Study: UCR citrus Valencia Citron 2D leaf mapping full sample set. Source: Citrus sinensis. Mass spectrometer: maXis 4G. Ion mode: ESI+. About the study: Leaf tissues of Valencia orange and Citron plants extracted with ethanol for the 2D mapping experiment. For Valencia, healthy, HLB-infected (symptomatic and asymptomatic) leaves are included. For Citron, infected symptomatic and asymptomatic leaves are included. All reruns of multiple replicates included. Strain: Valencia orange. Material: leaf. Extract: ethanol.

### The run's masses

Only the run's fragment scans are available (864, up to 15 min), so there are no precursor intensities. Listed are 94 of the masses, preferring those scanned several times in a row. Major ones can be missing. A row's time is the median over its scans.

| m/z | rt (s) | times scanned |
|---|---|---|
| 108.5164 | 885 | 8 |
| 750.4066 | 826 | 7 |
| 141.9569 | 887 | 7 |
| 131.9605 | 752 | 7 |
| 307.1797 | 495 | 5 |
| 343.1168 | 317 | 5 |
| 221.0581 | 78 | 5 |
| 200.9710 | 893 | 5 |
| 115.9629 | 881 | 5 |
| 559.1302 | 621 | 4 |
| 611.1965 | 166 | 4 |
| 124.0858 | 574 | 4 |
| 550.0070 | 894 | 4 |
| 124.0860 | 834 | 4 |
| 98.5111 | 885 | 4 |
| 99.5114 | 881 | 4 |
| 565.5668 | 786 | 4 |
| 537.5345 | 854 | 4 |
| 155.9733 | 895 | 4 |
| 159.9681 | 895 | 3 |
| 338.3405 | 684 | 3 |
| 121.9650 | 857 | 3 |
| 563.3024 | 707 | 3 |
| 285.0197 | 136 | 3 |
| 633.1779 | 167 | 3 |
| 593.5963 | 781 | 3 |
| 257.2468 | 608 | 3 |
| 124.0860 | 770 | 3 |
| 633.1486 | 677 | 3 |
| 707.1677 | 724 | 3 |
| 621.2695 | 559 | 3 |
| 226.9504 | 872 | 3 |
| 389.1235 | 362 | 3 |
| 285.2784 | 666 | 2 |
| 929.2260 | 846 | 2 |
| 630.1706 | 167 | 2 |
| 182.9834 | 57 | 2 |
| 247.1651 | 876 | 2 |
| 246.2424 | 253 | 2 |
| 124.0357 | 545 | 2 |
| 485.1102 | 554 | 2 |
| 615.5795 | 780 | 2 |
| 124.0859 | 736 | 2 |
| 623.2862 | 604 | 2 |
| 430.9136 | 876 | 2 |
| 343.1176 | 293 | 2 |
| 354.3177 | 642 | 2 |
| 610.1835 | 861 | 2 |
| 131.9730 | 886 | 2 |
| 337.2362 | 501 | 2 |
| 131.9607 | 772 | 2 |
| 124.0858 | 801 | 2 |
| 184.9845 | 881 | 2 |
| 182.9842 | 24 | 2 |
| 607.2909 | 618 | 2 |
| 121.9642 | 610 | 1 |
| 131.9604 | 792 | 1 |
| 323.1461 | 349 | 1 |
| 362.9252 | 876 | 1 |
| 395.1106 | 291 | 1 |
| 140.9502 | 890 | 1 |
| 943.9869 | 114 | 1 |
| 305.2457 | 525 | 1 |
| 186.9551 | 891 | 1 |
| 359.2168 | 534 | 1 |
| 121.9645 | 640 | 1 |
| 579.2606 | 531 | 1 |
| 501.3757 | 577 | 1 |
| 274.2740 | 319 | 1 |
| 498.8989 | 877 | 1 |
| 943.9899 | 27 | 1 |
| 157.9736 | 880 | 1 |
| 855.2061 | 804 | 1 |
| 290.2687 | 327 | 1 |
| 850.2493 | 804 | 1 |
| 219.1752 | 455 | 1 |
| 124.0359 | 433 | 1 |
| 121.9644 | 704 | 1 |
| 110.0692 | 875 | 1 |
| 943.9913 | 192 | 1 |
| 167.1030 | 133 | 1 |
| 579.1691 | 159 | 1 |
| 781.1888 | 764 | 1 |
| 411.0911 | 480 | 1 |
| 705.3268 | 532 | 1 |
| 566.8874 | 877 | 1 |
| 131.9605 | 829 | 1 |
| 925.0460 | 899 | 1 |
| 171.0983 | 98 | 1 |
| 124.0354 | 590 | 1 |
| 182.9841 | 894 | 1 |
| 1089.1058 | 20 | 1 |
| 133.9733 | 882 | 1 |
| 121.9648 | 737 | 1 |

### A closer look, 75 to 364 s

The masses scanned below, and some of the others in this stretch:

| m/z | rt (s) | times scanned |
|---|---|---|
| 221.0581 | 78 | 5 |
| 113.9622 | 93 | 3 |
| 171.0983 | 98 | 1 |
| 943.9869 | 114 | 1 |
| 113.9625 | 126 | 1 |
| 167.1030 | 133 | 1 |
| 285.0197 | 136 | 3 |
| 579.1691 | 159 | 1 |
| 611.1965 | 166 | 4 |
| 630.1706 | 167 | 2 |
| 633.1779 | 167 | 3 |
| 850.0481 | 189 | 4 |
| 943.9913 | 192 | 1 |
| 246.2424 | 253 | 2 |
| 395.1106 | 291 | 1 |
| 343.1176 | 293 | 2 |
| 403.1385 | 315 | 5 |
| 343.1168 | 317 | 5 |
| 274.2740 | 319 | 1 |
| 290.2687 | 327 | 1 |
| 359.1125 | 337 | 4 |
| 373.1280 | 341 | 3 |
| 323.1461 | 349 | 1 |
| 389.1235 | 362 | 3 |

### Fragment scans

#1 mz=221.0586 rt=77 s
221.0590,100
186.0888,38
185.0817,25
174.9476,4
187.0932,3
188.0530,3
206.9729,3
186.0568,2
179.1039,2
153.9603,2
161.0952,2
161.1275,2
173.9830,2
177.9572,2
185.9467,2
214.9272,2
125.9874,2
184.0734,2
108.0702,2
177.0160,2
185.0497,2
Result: Ion C10H10ClN4+, likely [M+H]+ of C10H9ClN4; structure open. A better scan would help confirm this.
Annotated peaks:
- m/z 221.0590 precursor
- m/z 185.0817 C10H9N4+ loss of HCl

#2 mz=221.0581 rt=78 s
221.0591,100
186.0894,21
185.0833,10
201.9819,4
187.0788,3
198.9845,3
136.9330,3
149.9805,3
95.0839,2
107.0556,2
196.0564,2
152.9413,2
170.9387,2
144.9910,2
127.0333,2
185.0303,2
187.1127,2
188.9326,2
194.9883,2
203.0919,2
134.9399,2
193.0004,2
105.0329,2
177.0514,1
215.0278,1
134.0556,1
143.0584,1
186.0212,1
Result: Tentative composition C10H10ClN4+.

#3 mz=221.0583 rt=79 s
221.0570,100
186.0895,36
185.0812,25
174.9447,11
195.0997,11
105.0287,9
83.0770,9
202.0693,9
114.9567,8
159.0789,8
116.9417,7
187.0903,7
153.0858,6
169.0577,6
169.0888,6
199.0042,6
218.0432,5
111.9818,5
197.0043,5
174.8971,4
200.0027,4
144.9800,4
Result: Tentative composition C10H10ClN4+.

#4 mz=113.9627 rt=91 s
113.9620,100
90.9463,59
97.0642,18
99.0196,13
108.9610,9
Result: Likely inorganic or metal-containing ion. A better scan would help confirm this.

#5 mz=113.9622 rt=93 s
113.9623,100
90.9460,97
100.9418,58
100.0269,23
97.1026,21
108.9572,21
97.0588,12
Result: Likely inorganic or metal-containing ion. A better scan would help confirm this.

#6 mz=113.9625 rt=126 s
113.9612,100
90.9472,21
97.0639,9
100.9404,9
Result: Likely iron adduct ion: FeC2H4NO+. A better scan would help confirm this.

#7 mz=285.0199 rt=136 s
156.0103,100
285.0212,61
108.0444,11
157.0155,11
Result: Likely Sulfachloropyridazine, Nc1ccc(S(=O)(=O)Nc2ccc(Cl)nn2)cc1 (C10H9ClN4O2S, [M+H]+). Likely class: Benzene and substituted derivatives.
Possible structures for C10H9ClN4O2S [M+H]+ (probability):
- Sulfachloropyridazine, Nc1ccc(S(=O)(=O)Nc2ccc(Cl)nn2)cc1 (73%)
- Sulfaclozine, Nc1ccc(S(=O)(=O)Nc2cncc(Cl)n2)cc1 (9%)
- something else (18%)
Annotated peaks:
- m/z 285.0212 precursor
- m/z 156.0103 C6H6NO2S+
- m/z 108.0444 C6H6NO+

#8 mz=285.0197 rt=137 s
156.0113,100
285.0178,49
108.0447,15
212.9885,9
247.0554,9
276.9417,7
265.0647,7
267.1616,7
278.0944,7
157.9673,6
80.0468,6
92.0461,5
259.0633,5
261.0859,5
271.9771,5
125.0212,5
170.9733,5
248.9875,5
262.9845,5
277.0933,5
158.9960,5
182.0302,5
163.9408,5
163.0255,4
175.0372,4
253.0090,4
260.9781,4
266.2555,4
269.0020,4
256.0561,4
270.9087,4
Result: Tentatively Sulfachloropyridazine, Nc1ccc(S(=O)(=O)Nc2ccc(Cl)nn2)cc1 (C10H9ClN4O2S, [M+H]+). Likely class: Benzene and substituted derivatives.
Possible structures for C10H9ClN4O2S [M+H]+ (probability):
- Sulfachloropyridazine, Nc1ccc(S(=O)(=O)Nc2ccc(Cl)nn2)cc1 (58%)
- Sulfaclozine, Nc1ccc(S(=O)(=O)Nc2cncc(Cl)n2)cc1 (34%)
- something else (8%)
Annotated peaks:
- m/z 285.0178 precursor
- m/z 212.9885 C8H6ClN2OS+ loss of C2H4N2O
- m/z 156.0113 C6H6NO2S+
- m/z 108.0447 C6H6NO+

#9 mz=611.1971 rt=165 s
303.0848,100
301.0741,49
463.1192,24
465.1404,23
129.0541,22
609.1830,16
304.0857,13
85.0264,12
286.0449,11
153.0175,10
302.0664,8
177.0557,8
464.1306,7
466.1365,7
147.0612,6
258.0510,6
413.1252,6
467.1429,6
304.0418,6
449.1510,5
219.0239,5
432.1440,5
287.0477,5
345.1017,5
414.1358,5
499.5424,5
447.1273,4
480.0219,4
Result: [M+H]+ of C28H34O15; probably Hesperidin, COc1ccc(C2CC(=O)c3c(O)cc(OC4OC(COC5OC(C)C(O)C(O)C5O)C(O)C(O)C4O)cc3O2)cc1O or a near isomer. Likely class: Flavonoids.
Possible structures for C28H34O15 [M+H]+ (probability):
- Hesperidin, COc1ccc(C2CC(=O)c3c(O)cc(OC4OC(COC5OC(C)C(O)C(O)C5O)C(O)C(O)C4O)cc3O2)cc1O (34%)
- Neohesperidin, COc1ccc(C2CC(=O)c3c(O)cc(OC4OC(CO)C(O)C(O)C4OC4OC(C)C(O)C(O)C4O)cc3O2)cc1O (4%)
- Clematin, COc1cc(C2CC(=O)c3c(O)cc(OC4OC(COC5OC(C)C(O)C(O)C5O)C(O)C(O)C4O)cc3O2)ccc1O (4%)
- COc1ccc(C=CC(=O)c2c(O)cc(OC3OC(CO)C(O)C(O)C3OC3OC(C)C(O)C(O)C3O)cc2O)cc1O (4%)
- something else (54%)
Annotated peaks:
- m/z 465.1404 C22H25O11+
- m/z 463.1192 C22H23O11+
- m/z 447.1273 C22H23O10+
- m/z 345.1017 C11H21O12+
- m/z 303.0848 C16H15O6+
- m/z 301.0741 C9H17O11+
- m/z 153.0175 C7H5O4+
- m/z 129.0541 C6H9O3+

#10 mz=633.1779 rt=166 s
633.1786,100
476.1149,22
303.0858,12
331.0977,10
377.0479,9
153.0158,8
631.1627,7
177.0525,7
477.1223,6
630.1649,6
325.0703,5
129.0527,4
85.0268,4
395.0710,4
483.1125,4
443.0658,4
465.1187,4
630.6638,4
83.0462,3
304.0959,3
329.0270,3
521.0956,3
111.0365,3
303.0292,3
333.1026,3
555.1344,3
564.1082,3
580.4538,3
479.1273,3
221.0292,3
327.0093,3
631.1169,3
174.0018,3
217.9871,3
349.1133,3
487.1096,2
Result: Elutes with scan 9, and together they fit one molecule, C28H34O15, as [M+H]+ there and [M+Na]+ here. That would make the ion C28H34NaO15+.
Possible structures for C28H34O15 [M+Na]+ (probability):
- Hesperidin, COc1ccc(C2CC(=O)c3c(O)cc(OC4OC(COC5OC(C)C(O)C(O)C5O)C(O)C(O)C4O)cc3O2)cc1O (7%)
- COc1cc(O)cc(C2CC(=O)c3c(O)cc(OC4OC(CO)C(O)C(O)C4OC4OC(C)C(O)C(O)C4O)cc3O2)c1 (3%)
- COc1ccc(C2CC(=O)c3c(O)ccc(OC4OC(COC5OC(C)C(O)C(O)C5O)C(O)C(O)C4O)c3O2)cc1O (3%)
- COc1ccc(C2CC(=O)c3c(O)cc(OC4OCC(O)(COC5OC(C)C(O)C(O)C5O)C(O)C4O)cc3O2)cc1O (3%)
- Clematin, COc1cc(C2CC(=O)c3c(O)cc(OC4OC(COC5OC(C)C(O)C(O)C5O)C(O)C(O)C4O)cc3O2)ccc1O (3%)
- something else (81%)
Annotated peaks:
- m/z 633.1786 precursor
- m/z 487.1096 C20H23O14+
- m/z 479.1273 C24H24NaO9+
- m/z 395.0710 C19H16NaO8+
- m/z 349.1133 C14H21O10+
- m/z 327.0093 C14H8NaO8+
- m/z 325.0703 C18H13O6+
- m/z 303.0858 C16H15O6+
- m/z 221.0292 C7H9O8+
- m/z 177.0525 C8H10NaO3+
- m/z 153.0158 C5H6NaO4+
- m/z 129.0527 C4H10NaO3+
- m/z 83.0462 C3H8NaO+

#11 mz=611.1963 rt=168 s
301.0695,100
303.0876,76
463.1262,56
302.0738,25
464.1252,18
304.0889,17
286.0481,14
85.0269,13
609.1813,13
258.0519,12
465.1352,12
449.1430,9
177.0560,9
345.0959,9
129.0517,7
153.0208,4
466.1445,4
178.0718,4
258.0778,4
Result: [M+H]+ of C28H34O15; probably Hesperidin, COc1ccc(C2CC(=O)c3c(O)cc(OC4OC(COC5OC(C)C(O)C(O)C5O)C(O)C(O)C4O)cc3O2)cc1O or a near isomer. Likely class: Flavonoids.
Possible structures for C28H34O15 [M+H]+ (probability):
- Hesperidin, COc1ccc(C2CC(=O)c3c(O)cc(OC4OC(COC5OC(C)C(O)C(O)C5O)C(O)C(O)C4O)cc3O2)cc1O (34%)
- Neohesperidin, COc1ccc(C2CC(=O)c3c(O)cc(OC4OC(CO)C(O)C(O)C4OC4OC(C)C(O)C(O)C4O)cc3O2)cc1O (4%)
- Clematin, COc1cc(C2CC(=O)c3c(O)cc(OC4OC(COC5OC(C)C(O)C(O)C5O)C(O)C(O)C4O)cc3O2)ccc1O (4%)
- COc1ccc(C=CC(=O)c2c(O)cc(OC3OC(CO)C(O)C(O)C3OC3OC(C)C(O)C(O)C3O)cc2O)cc1O (4%)
- something else (54%)
Annotated peaks:
- m/z 465.1352 C22H25O11+
- m/z 449.1430 C22H25O10+
- m/z 345.0959 C18H17O7+
- m/z 303.0876 C16H15O6+
- m/z 301.0695 C16H13O6+
- m/z 85.0269 C4H5O2+

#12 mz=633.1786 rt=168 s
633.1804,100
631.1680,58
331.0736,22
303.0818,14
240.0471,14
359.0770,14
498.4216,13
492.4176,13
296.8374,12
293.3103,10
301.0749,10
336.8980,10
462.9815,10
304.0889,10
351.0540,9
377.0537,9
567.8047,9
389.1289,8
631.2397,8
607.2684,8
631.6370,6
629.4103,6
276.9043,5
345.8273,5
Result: Comes out with scan 9, and the two masses fit one molecule, C28H34O15, as [M+H]+ there and [M+Na]+ here. So this ion is probably C28H34NaO15+.

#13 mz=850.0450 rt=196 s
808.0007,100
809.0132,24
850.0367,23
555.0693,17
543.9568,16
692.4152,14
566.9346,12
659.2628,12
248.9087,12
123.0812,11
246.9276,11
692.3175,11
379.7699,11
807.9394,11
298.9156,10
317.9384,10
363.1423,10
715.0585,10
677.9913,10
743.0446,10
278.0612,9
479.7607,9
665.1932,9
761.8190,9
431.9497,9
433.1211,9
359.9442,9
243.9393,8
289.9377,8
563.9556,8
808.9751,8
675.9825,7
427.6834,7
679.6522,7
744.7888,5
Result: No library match. No confident formula. Precursor loses C3H6 to 808.0007.

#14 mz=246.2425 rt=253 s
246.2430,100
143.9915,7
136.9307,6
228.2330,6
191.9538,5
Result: Ion C14H32NO2+, likely [M+H]+ of C14H31NO2; structure open.

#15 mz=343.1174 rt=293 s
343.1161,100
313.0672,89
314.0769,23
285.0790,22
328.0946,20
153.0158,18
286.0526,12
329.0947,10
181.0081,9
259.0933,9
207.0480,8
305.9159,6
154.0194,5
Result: Ion C19H19O6+, likely [M+H]+ of C19H18O6; structure open. A better scan would help confirm this.
Possible structures for C19H18O6 [M+H]+ (probability):
- 6-Demethoxytangeretin, COc1ccc(-c2cc(=O)c3c(OC)cc(OC)c(OC)c3o2)cc1 (30%)
- Scutellarein tetramethyl ether, COc1ccc(-c2cc(=O)c3c(OC)c(OC)c(OC)cc3o2)cc1 (3%)
- something else (67%)
Annotated peaks:
- m/z 343.1161 precursor
- m/z 313.0672 C17H13O6+ loss of C2H6

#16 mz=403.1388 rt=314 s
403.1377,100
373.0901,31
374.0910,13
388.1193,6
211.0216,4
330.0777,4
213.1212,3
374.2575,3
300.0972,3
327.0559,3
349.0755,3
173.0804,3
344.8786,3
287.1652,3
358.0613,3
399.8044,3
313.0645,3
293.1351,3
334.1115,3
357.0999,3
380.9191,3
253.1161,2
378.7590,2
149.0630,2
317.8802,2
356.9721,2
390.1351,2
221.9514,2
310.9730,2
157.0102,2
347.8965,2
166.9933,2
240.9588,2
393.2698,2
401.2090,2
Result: Tentatively Nobiletin, COc1ccc(-c2cc(=O)c3c(OC)c(OC)c(OC)c(OC)c3o2)cc1OC or a related isomer (C21H22O8, [M+H]+).
Possible structures for C21H22O8 [M+H]+ (probability):
- Nobiletin, COc1ccc(-c2cc(=O)c3c(OC)c(OC)c(OC)c(OC)c3o2)cc1OC (7%)
- Hexamethylquercetagetin, COc1ccc(-c2oc3cc(OC)c(OC)c(OC)c3c(=O)c2OC)cc1OC (5%)
- COc1ccc(OC)c(-c2cc(=O)c3c(OC)c(OC)c(OC)c(OC)c3o2)c1 (4%)
- something else (84%)
Annotated peaks:
- m/z 403.1377 precursor
- m/z 373.0901 C19H17O8+ loss of C2H6
- m/z 287.1652 C18H23O3+
- m/z 211.0216 C9H7O6+
- m/z 173.0804 C8H13O4+

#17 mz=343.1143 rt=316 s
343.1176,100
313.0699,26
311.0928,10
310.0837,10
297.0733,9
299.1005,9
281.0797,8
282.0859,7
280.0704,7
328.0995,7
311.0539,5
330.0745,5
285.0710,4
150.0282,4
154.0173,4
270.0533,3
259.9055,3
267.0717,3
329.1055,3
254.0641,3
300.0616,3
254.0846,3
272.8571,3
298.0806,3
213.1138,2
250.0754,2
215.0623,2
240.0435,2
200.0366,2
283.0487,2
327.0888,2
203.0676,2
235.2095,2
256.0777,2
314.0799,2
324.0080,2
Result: Ion C19H19O6+, likely [M+H]+ of C19H18O6; structure open. A better scan would help confirm this.
Annotated peaks:
- m/z 343.1176 precursor
- m/z 313.0699 C17H13O6+ loss of C2H6
- m/z 311.0928 C18H15O5+ loss of CH4O
- m/z 297.0733 C17H13O5+ loss of C2H6O
- m/z 281.0797 C17H13O4+ loss of C2H6O2

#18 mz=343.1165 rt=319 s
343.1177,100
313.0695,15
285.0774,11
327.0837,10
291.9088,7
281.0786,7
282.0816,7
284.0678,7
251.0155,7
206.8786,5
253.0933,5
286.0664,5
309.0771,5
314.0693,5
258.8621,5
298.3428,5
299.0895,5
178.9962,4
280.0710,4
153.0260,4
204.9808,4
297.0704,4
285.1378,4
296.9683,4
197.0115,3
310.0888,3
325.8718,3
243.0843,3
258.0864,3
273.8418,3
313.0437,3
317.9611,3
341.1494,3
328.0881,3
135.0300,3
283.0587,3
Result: Ion C19H19O6+, likely [M+H]+ of C19H18O6; structure open.

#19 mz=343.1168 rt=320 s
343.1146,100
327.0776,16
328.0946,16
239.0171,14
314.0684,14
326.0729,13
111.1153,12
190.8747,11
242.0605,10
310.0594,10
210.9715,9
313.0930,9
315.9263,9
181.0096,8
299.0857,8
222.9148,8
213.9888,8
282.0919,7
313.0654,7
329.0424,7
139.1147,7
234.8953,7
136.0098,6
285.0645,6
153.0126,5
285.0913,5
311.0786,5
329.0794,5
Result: The ion is C19H19O6+. A better scan would help confirm this.

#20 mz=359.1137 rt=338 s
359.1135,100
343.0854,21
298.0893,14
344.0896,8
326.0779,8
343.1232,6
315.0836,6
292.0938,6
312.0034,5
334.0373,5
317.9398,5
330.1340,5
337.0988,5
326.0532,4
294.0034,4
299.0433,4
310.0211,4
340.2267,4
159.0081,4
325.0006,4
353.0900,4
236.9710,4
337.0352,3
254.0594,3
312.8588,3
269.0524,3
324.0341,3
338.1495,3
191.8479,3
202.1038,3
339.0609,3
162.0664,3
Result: Tentative composition C19H19O7+.

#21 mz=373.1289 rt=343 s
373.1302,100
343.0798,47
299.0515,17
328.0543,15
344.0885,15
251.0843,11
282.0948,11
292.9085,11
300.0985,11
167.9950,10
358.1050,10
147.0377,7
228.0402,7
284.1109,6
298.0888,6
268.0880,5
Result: Ion C20H21O7+, likely [M+H]+ of C20H20O7; structure open.

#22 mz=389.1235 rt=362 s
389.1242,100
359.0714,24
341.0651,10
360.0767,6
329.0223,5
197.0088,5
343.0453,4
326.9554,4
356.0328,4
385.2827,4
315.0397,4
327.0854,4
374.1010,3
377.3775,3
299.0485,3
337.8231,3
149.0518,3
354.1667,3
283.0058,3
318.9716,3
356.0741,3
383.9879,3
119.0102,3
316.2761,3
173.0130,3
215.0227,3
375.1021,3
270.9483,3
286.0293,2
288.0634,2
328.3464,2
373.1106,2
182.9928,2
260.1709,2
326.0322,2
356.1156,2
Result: Ion C20H21O8+, likely [M+H]+ of C20H20O8; structure open.

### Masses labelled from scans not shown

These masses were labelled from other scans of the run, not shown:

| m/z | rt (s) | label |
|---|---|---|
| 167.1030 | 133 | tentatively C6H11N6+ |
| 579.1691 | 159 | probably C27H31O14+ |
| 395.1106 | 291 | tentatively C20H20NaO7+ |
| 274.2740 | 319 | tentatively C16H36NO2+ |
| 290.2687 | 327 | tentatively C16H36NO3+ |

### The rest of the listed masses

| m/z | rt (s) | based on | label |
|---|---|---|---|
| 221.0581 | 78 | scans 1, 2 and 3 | probably C10H9ClN4 [M+H]+ |
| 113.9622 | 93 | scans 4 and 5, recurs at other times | probably an inorganic or metal-containing ion (perhaps background, or a peak's tail) |
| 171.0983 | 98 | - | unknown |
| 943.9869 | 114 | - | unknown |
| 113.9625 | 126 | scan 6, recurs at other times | probably an iron adduct ion (perhaps background, or a peak's tail) |
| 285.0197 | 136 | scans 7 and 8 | likely Sulfachloropyridazine, C10H9ClN4O2S [M+H]+, often an added standard |
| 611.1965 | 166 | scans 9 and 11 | likely Hesperidin or an isomer, C28H34O15 [M+H]+ |
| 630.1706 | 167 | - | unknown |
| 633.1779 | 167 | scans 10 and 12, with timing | probably [M+Na]+ of the molecule that gives 611.1965 (likely Hesperidin or an isomer) |
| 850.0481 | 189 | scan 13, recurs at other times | unknown (perhaps background, or a peak's tail) |
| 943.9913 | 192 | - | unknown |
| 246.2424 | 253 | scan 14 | probably C14H31NO2 [M+H]+ |
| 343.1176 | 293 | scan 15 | probably C19H18O6 [M+H]+ |
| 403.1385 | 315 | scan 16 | tentatively Nobiletin or an isomer, C21H22O8 [M+H]+ |
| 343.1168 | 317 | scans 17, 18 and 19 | probably C19H18O6 [M+H]+ |
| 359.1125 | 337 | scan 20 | tentatively C19H19O7+ |
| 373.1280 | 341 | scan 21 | probably C20H20O7 [M+H]+ |
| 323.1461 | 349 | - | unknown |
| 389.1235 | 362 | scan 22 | probably C20H20O8 [M+H]+ |

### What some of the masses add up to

- At 166 s, 2 masses probably come from one molecule, likely Hesperidin or an isomer (C28H34O15): 611.1965 [M+H]+ and 633.1779 [M+Na]+.